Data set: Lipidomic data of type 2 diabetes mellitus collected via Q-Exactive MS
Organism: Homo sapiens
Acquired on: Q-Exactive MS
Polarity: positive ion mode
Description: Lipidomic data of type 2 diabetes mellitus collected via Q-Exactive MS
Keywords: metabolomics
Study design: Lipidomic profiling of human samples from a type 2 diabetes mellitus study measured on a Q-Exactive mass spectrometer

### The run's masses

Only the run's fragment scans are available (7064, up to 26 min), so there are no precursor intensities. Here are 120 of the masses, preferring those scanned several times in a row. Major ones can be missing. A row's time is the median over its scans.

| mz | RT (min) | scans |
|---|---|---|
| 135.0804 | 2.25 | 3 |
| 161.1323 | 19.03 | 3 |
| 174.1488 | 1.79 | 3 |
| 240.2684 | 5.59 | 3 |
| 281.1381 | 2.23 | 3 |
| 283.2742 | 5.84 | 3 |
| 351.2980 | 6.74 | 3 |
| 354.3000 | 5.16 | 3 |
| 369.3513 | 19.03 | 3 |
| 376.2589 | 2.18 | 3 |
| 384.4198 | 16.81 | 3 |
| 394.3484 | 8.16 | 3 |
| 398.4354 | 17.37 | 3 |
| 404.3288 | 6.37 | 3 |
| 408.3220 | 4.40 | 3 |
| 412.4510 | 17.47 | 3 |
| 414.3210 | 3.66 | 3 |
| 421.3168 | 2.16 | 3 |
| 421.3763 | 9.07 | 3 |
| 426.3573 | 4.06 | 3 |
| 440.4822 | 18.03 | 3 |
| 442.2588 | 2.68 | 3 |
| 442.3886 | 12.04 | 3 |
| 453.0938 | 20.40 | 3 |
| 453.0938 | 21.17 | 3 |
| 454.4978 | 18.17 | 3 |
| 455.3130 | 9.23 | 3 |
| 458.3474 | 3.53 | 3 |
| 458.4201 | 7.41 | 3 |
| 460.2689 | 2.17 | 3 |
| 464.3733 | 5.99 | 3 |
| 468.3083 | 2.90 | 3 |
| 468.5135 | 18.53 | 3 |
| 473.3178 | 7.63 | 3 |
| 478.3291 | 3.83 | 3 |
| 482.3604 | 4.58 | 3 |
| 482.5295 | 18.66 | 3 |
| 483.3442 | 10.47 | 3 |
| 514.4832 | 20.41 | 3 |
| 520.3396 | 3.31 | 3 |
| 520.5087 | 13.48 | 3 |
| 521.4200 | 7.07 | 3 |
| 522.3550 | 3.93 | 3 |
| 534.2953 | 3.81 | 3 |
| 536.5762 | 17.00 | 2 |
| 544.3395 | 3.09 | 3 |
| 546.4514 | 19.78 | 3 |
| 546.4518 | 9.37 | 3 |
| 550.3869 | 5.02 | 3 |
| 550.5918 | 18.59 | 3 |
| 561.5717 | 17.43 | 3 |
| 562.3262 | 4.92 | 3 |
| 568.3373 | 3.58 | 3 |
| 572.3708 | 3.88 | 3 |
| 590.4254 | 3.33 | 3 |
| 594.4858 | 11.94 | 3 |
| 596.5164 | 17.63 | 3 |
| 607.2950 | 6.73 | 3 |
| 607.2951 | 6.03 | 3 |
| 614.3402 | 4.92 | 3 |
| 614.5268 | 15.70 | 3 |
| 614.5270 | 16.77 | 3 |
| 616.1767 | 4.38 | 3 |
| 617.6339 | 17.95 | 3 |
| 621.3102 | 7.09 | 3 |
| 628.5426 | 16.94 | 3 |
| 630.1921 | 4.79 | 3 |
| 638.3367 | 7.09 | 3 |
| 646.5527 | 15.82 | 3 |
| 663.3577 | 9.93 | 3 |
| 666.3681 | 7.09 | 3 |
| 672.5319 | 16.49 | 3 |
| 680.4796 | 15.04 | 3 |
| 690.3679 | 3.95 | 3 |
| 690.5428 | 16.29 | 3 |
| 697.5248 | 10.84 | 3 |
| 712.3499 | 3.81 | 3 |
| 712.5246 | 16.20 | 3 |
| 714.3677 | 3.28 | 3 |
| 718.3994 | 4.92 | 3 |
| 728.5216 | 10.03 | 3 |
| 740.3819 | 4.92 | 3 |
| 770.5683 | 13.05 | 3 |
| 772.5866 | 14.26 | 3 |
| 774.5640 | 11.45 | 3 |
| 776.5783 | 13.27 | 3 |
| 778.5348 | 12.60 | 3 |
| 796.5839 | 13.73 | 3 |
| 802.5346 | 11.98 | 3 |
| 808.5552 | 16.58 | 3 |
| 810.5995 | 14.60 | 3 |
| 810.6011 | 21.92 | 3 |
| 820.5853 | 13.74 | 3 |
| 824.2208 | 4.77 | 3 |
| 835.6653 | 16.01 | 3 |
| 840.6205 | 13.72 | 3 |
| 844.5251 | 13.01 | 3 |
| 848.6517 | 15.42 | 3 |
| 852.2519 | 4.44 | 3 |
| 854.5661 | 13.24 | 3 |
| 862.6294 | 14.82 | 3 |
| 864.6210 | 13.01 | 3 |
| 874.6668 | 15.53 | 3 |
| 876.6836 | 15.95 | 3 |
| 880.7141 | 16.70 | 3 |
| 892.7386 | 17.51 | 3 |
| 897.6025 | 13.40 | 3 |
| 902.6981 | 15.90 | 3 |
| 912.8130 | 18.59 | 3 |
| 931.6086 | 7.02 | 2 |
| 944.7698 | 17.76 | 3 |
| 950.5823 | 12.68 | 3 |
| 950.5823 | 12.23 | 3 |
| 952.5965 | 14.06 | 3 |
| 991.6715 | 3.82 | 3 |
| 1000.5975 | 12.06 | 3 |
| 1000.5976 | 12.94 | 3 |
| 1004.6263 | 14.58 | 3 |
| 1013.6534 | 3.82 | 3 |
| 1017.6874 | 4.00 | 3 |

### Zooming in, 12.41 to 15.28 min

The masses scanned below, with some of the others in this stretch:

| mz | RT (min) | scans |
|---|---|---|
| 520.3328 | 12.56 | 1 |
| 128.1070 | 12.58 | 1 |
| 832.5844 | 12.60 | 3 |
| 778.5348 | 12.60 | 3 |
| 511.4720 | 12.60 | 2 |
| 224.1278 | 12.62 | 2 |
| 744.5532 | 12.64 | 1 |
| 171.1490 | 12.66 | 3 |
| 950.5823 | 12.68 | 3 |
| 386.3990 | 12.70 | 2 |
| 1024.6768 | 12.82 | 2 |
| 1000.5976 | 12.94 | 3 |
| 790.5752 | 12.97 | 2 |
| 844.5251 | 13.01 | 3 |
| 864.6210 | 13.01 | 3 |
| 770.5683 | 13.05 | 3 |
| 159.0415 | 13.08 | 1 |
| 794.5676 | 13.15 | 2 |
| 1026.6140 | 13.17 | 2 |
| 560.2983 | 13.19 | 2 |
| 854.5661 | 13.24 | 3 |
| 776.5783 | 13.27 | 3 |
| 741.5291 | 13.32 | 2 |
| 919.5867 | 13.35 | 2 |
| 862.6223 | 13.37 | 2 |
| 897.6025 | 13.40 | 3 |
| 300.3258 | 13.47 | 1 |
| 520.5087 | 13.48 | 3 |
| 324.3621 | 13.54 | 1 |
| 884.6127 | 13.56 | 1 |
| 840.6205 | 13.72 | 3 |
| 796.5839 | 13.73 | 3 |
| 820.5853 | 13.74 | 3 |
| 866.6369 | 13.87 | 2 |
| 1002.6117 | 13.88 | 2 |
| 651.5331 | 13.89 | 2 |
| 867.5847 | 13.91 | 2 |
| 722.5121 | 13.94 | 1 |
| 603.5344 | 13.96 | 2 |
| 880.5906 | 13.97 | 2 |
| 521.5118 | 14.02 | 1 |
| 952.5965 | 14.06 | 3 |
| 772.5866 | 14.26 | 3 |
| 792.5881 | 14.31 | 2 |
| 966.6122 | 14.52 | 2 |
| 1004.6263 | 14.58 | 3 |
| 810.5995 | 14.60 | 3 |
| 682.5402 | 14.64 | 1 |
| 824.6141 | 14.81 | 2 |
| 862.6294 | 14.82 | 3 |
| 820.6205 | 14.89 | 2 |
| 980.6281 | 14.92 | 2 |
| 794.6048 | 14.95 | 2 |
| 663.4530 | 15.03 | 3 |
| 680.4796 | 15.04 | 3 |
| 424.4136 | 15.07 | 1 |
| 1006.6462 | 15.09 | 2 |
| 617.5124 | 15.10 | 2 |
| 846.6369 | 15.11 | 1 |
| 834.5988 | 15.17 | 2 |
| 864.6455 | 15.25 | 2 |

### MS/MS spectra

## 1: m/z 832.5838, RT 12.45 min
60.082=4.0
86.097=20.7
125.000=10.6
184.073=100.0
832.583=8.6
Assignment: Lipid: PC 40:7 (C48H82NO8P, [M+H]+).
Peak assignments: 86.097 = C5H12N+ | 125.000 = C2H6O4P+ | 184.073 = C5H15NO4P+ | 832.583 = C48H83NO8P+ (precursor)

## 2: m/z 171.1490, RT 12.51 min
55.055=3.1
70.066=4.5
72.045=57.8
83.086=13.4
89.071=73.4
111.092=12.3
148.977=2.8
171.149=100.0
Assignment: Likely formula C9H18N2O ([M+H]+, ion C9H19N2O+).
Peak assignments: 55.055 = C4H7+ (loss of C5H12N2O) | 70.066 = C4H8N+ (loss of C5H11NO) | 72.045 = C3H6NO+ (loss of C6H13N) | 83.086 = C6H11+ (loss of C3H8N2O) | 89.071 = C3H9N2O+ (loss of C6H10) | 111.092 = C6H11N2+ (loss of C3H8O) | 171.149 = C9H19N2O+ (precursor)
Ranked candidates for C9H18N2O [M+H]+: 3-Cyclohexyl-1,1-dimethylurea, CN(C)C(=O)NC1CCCCC1: 0.28 | not listed: 0.72

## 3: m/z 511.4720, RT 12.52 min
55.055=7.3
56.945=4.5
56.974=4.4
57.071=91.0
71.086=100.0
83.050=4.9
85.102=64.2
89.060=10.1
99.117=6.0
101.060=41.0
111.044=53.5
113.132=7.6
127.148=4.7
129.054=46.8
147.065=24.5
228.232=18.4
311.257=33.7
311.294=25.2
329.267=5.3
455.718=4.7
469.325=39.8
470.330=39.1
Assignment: The ion is C32H63O4+. Likely class: Fatty Acyls.
Peak assignments: 55.055 = C4H7+ | 57.071 = C4H9+ | 71.086 = C5H11+ | 83.050 = C5H7O+ | 85.102 = C6H13+ | 99.117 = C7H15+ | 101.060 = C5H9O2+ | 111.044 = C6H7O2+ | 113.132 = C8H17+ | 127.148 = C9H19+ | 129.054 = C6H9O3+ | 147.065 = C6H11O4+

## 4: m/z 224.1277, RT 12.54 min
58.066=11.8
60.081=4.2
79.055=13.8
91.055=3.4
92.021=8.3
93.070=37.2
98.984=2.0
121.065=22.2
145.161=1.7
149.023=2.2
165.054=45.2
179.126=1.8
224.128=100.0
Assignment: The ion is C12H18NO3+.
Peak assignments: 58.066 = C3H8N+ (loss of C9H10O3) | 60.081 = C3H10N+ (loss of C9H8O3) | 79.055 = C6H7+ (loss of C6H11NO3) | 91.055 = C7H7+ (loss of C5H11NO3) | 93.070 = C7H9+ (loss of C5H9NO3) | 121.065 = C8H9O+ (loss of C4H9NO2) | 165.054 = C9H9O3+ (loss of C3H9N) | 224.128 = C12H18NO3+ (precursor)
Ranked candidates for C12H18NO3 [M]+: tyrosine betaine, C[N+](C)(C)C(Cc1ccc(O)cc1)C(=O)O: 0.10 | C[N+](C)(C)CC(OC(=O)O)c1ccccc1 (in silico): 0.05 | not listed: 0.85

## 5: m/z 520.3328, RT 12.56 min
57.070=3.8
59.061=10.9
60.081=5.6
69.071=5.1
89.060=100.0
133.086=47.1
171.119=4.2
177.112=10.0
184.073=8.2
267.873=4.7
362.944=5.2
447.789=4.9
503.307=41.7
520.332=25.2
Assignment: undecaethylene glycol, OCCOCCOCCOCCOCCOCCOCCOCCOCCOCCOCCO or a close isomer (C22H46O12, [M+NH4]+). Likely class: Organooxygen compounds.
Peak assignments: 69.071 = C5H9+ | 89.060 = C4H9O2+ | 133.086 = C6H13O3+ | 177.112 = C8H17O4+ | 503.307 = C22H47O12+ (loss of NH3) | 520.332 = C22H50NO12+ (precursor)
Ranked candidates for C22H46O12 [M+NH4]+: undecaethylene glycol, OCCOCCOCCOCCOCCOCCOCCOCCOCCOCCOCCO: 0.46 | not listed: 0.54

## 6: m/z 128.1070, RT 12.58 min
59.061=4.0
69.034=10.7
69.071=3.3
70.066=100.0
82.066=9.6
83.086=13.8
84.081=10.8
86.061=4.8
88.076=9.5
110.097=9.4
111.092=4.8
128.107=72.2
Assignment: The ion is C7H14NO+.
Peak assignments: 69.034 = C4H5O+ (loss of C3H9N) | 70.066 = C4H8N+ (loss of C3H6O) | 82.066 = C5H8N+ (loss of C2H6O) | 83.086 = C6H11+ (loss of CH3NO) | 84.081 = C5H10N+ (loss of C2H4O) | 86.061 = C4H8NO+ (loss of C3H6) | 88.076 = C4H10NO+ (loss of C3H4) | 110.097 = C7H12N+ (loss of H2O) | 128.107 = C7H14NO+ (precursor)

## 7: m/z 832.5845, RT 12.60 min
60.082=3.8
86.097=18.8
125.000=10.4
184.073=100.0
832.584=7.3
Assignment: [M+H]+ of PC 40:7, C48H82NO8P (rule-based lipid annotation).
Peak assignments: 86.097 = C5H12N+ | 125.000 = C2H6O4P+ | 184.073 = C5H15NO4P+ | 832.584 = C48H83NO8P+ (precursor)

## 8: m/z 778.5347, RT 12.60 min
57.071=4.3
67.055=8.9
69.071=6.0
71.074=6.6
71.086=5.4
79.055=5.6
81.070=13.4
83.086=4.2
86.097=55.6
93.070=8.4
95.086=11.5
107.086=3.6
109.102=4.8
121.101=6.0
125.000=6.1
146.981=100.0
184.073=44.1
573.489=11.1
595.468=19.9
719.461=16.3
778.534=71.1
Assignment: Likely formula C42H78NO8P ([M+Na]+, ion C42H78NNaO8P+). Likely class: Glycerophospholipids.
Peak assignments: 57.071 = C4H9+ | 67.055 = C5H7+ | 69.071 = C5H9+ | 71.086 = C5H11+ | 79.055 = C6H7+ | 81.070 = C6H9+ | 83.086 = C6H11+ | 86.097 = C5H12N+ | 93.070 = C7H9+ | 95.086 = C7H11+ | 109.102 = C8H13+ | 121.101 = C9H13+ | 146.981 = C2H5NaO4P+ | 573.489 = C37H65O4+ | 778.534 = C42H78NNaO8P+ (precursor)

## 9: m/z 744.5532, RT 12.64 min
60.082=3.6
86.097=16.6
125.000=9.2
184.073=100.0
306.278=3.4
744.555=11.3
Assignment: The ion is C41H79NO8P+. Likely class: Glycerophospholipids.
Peak assignments: 86.097 = C5H12N+ | 125.000 = C2H6O4P+ | 184.073 = C5H15NO4P+ | 744.555 = C41H79NO8P+ (precursor)

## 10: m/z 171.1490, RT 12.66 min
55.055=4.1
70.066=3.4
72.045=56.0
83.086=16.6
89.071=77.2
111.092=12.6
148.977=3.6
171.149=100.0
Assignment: Likely formula C9H18N2O ([M+H]+, ion C9H19N2O+).
Peak assignments: 55.055 = C4H7+ (loss of C5H12N2O) | 70.066 = C4H8N+ (loss of C5H11NO) | 72.045 = C3H6NO+ (loss of C6H13N) | 83.086 = C6H11+ (loss of C3H8N2O) | 89.071 = C3H9N2O+ (loss of C6H10) | 111.092 = C6H11N2+ (loss of C3H8O) | 171.149 = C9H19N2O+ (precursor)
Ranked candidates for C9H18N2O [M+H]+: 3-Cyclohexyl-1,1-dimethylurea, CN(C)C(=O)NC1CCCCC1: 0.28 | not listed: 0.72

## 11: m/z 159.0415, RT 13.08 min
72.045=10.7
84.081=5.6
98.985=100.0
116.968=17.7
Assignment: Fragments with one fitting formula: 72.045 C3H6NO+.

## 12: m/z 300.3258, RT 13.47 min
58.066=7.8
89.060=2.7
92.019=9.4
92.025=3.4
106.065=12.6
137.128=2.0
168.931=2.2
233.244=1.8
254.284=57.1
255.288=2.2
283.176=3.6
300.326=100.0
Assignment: The ion is C19H42NO+.
Peak assignments: 58.066 = C3H8N+ | 254.284 = C17H36N+ (loss of C2H6O) | 300.326 = C19H42NO+ (precursor)

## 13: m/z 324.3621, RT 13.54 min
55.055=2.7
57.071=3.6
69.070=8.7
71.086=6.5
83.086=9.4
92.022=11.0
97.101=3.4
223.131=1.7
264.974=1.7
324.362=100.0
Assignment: The ion is C22H46N+.
Peak assignments: 55.055 = C4H7+ | 57.071 = C4H9+ | 69.070 = C5H9+ | 71.086 = C5H11+ | 83.086 = C6H11+ | 97.101 = C7H13+ | 324.362 = C22H46N+ (precursor)

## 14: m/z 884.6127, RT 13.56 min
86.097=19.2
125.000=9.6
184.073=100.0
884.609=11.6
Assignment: Fragments are those of a phosphatidylcholine. Mass fits PC 44:9, C52H86NO8P, as [M+H]+.
Peak assignments: 86.097 = C5H12N+ | 125.000 = C2H6O4P+ | 184.073 = C5H15NO4P+ | 884.609 = C52H87NO8P+ (precursor)

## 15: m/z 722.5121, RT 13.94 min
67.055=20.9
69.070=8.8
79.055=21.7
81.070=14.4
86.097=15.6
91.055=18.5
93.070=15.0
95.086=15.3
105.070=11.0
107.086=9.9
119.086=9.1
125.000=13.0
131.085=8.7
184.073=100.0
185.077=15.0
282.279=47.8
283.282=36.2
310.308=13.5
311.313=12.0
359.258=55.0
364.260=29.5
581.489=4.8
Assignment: The ion is C41H73NO7P+. Likely class: Glycerophospholipids.
Peak assignments: 67.055 = C5H7+ | 69.070 = C5H9+ | 79.055 = C6H7+ | 81.070 = C6H9+ | 86.097 = C5H12N+ | 91.055 = C7H7+ | 93.070 = C7H9+ | 95.086 = C7H11+ | 105.070 = C8H9+ | 107.086 = C8H11+ | 119.086 = C9H11+ | 125.000 = C2H6O4P+ | 131.085 = C10H11+ | 184.073 = C5H15NO4P+ | 359.258 = C23H35O3+

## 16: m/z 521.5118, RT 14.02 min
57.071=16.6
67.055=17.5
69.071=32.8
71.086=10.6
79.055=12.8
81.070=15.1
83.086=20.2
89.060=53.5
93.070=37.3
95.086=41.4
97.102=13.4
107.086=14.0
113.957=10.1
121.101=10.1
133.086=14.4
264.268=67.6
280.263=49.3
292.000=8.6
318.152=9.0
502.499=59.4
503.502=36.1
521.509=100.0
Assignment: The ion is C34H66NO2+. The selected precursor is its M+1 isotope peak.

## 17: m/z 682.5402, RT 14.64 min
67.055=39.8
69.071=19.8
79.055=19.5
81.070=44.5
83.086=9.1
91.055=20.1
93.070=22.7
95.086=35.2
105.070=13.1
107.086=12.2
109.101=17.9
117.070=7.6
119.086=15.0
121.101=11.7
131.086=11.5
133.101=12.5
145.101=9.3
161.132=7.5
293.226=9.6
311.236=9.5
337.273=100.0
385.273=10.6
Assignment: [M+NH4]+ of DG 40:8, C43H68O5 (rule-based lipid annotation).
Peak assignments: 67.055 = C5H7+ | 69.071 = C5H9+ | 79.055 = C6H7+ | 81.070 = C6H9+ | 83.086 = C6H11+ | 91.055 = C7H7+ | 93.070 = C7H9+ | 95.086 = C7H11+ | 105.070 = C8H9+ | 107.086 = C8H11+ | 109.101 = C8H13+ | 117.070 = C9H9+ | 119.086 = C9H11+ | 121.101 = C9H13+ | 131.086 = C10H11+ | 133.101 = C10H13+ | 145.101 = C11H13+ | 161.132 = C12H17+

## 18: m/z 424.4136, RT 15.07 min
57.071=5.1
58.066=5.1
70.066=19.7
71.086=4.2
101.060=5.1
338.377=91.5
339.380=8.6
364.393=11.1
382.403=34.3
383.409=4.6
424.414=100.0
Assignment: Ion formula probably C27H54NO2+.

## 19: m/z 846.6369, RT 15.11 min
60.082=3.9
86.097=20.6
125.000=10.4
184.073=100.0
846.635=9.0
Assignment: Likely formula C50H88NO7P ([M+H]+, ion C50H89NO7P+). Likely class: Glycerophospholipids. This scan alone may not settle the call.
Peak assignments: 86.097 = C5H12N+ | 125.000 = C2H6O4P+ | 184.073 = C5H15NO4P+ | 846.635 = C50H89NO7P+ (precursor)

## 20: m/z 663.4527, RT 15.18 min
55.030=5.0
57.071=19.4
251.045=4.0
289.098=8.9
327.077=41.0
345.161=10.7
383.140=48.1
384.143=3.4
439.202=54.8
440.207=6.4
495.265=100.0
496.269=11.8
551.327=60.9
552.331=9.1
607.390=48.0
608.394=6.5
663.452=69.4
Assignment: Likely Tris(2,4-di-tert-butylphenyl)phosphate, CC(C)(C)c1ccc(OP(=O)(Oc2ccc(C(C)(C)C)cc2C(C)(C)C)Oc2ccc(C(C)(C)C)cc2C(C)(C)C)c(C(C)(C)C)c1 (C42H63O4P, [M+H]+).

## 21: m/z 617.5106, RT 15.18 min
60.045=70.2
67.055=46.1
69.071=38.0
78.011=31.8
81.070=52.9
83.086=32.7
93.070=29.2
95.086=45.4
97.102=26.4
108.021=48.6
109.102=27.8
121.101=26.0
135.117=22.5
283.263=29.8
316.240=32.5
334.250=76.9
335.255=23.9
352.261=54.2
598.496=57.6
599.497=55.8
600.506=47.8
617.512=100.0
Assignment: Fragments with one fitting formula: 135.117 C10H15+, 121.101 C9H13+, 109.102 C8H13+, 97.102 C7H13+, 95.086 C7H11+, 93.070 C7H9+, 83.086 C6H11+, 81.070 C6H9+, 69.071 C5H9+.

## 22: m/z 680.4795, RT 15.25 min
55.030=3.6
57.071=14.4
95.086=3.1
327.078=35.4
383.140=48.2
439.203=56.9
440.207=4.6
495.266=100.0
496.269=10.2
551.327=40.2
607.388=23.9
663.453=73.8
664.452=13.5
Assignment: Likely Tris(2,4-di-tert-butylphenyl)phosphate, CC(C)(C)c1ccc(OP(=O)(Oc2ccc(C(C)(C)C)cc2C(C)(C)C)Oc2ccc(C(C)(C)C)cc2C(C)(C)C)c(C(C)(C)C)c1 (C42H63O4P, [M+NH4]+).

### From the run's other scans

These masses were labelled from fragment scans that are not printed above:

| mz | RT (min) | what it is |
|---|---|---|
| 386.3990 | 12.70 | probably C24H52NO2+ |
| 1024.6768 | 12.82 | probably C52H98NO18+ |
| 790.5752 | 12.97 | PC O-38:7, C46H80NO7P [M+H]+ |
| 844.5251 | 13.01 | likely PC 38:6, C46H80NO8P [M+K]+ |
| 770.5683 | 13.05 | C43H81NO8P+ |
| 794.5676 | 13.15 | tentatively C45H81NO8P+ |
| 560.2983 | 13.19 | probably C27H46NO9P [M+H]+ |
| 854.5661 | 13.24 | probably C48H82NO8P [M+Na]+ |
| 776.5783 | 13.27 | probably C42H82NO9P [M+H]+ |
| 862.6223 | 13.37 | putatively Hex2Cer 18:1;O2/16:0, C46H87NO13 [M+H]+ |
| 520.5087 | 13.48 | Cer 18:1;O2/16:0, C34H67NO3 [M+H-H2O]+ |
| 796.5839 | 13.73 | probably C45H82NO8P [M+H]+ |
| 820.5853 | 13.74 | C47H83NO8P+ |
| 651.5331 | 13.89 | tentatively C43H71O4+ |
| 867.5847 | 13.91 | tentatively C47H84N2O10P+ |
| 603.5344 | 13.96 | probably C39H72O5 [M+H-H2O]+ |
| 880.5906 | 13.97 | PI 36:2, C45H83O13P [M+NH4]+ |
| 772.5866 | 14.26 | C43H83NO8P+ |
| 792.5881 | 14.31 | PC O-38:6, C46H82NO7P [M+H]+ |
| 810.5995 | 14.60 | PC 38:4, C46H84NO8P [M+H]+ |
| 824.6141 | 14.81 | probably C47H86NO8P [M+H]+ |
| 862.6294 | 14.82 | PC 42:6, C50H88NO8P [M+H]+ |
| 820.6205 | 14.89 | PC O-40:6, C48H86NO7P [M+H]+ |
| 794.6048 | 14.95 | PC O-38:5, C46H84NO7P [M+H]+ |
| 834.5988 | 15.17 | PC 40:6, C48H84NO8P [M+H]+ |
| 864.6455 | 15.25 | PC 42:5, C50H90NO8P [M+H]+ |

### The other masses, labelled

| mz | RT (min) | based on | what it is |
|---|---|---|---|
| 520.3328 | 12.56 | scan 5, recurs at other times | undecaethylene glycol or an isomer, C22H46O12 [M+NH4]+, usually a lab contaminant (perhaps background, or a peak's tail) |
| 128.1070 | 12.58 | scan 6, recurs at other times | C7H14NO+ (perhaps background, or a peak's tail) |
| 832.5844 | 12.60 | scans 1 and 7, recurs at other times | PC 40:7, C48H82NO8P [M+H]+ (perhaps background, or a peak's tail) |
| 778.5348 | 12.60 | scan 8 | probably C42H78NO8P [M+Na]+ |
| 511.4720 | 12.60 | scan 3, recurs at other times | C32H63O4+ (perhaps background, or a peak's tail) |
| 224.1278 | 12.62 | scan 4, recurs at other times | C12H18NO3+ (perhaps background, or a peak's tail) |
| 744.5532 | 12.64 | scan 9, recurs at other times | C41H79NO8P+ (perhaps background, or a peak's tail) |
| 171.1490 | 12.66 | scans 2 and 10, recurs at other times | probably C9H18N2O [M+H]+ (perhaps background, or a peak's tail) |
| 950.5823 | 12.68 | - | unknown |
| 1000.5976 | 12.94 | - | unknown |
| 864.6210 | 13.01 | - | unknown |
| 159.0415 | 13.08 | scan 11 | unknown |
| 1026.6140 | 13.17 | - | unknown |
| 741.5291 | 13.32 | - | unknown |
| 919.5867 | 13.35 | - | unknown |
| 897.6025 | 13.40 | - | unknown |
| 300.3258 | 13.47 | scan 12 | C19H42NO+ |
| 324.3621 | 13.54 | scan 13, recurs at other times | C22H46N+ (perhaps background, or a peak's tail) |
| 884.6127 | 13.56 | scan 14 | PC 44:9, C52H86NO8P [M+H]+ |
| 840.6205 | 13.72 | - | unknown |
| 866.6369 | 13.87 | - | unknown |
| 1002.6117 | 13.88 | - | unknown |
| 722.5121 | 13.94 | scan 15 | C41H73NO7P+ |
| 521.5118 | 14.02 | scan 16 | perhaps an isotope peak of C34H66NO2+ |
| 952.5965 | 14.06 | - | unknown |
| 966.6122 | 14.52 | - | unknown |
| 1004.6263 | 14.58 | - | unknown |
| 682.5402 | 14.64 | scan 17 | DG 40:8, C43H68O5 [M+NH4]+ |
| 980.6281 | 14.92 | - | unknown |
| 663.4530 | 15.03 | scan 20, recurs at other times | likely Tris(2,4-di-tert-butylphenyl)phosphate, C42H63O4P [M+H]+, usually a lab contaminant (perhaps background, or a peak's tail) |
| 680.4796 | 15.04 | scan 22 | likely Tris(2,4-di-tert-butylphenyl)phosphate, C42H63O4P [M+NH4]+, usually a lab contaminant |
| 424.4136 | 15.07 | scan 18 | tentatively C27H54NO2+ |
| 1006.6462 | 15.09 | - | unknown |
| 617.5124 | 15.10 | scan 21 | unknown |
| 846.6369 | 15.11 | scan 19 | probably C50H88NO7P [M+H]+ |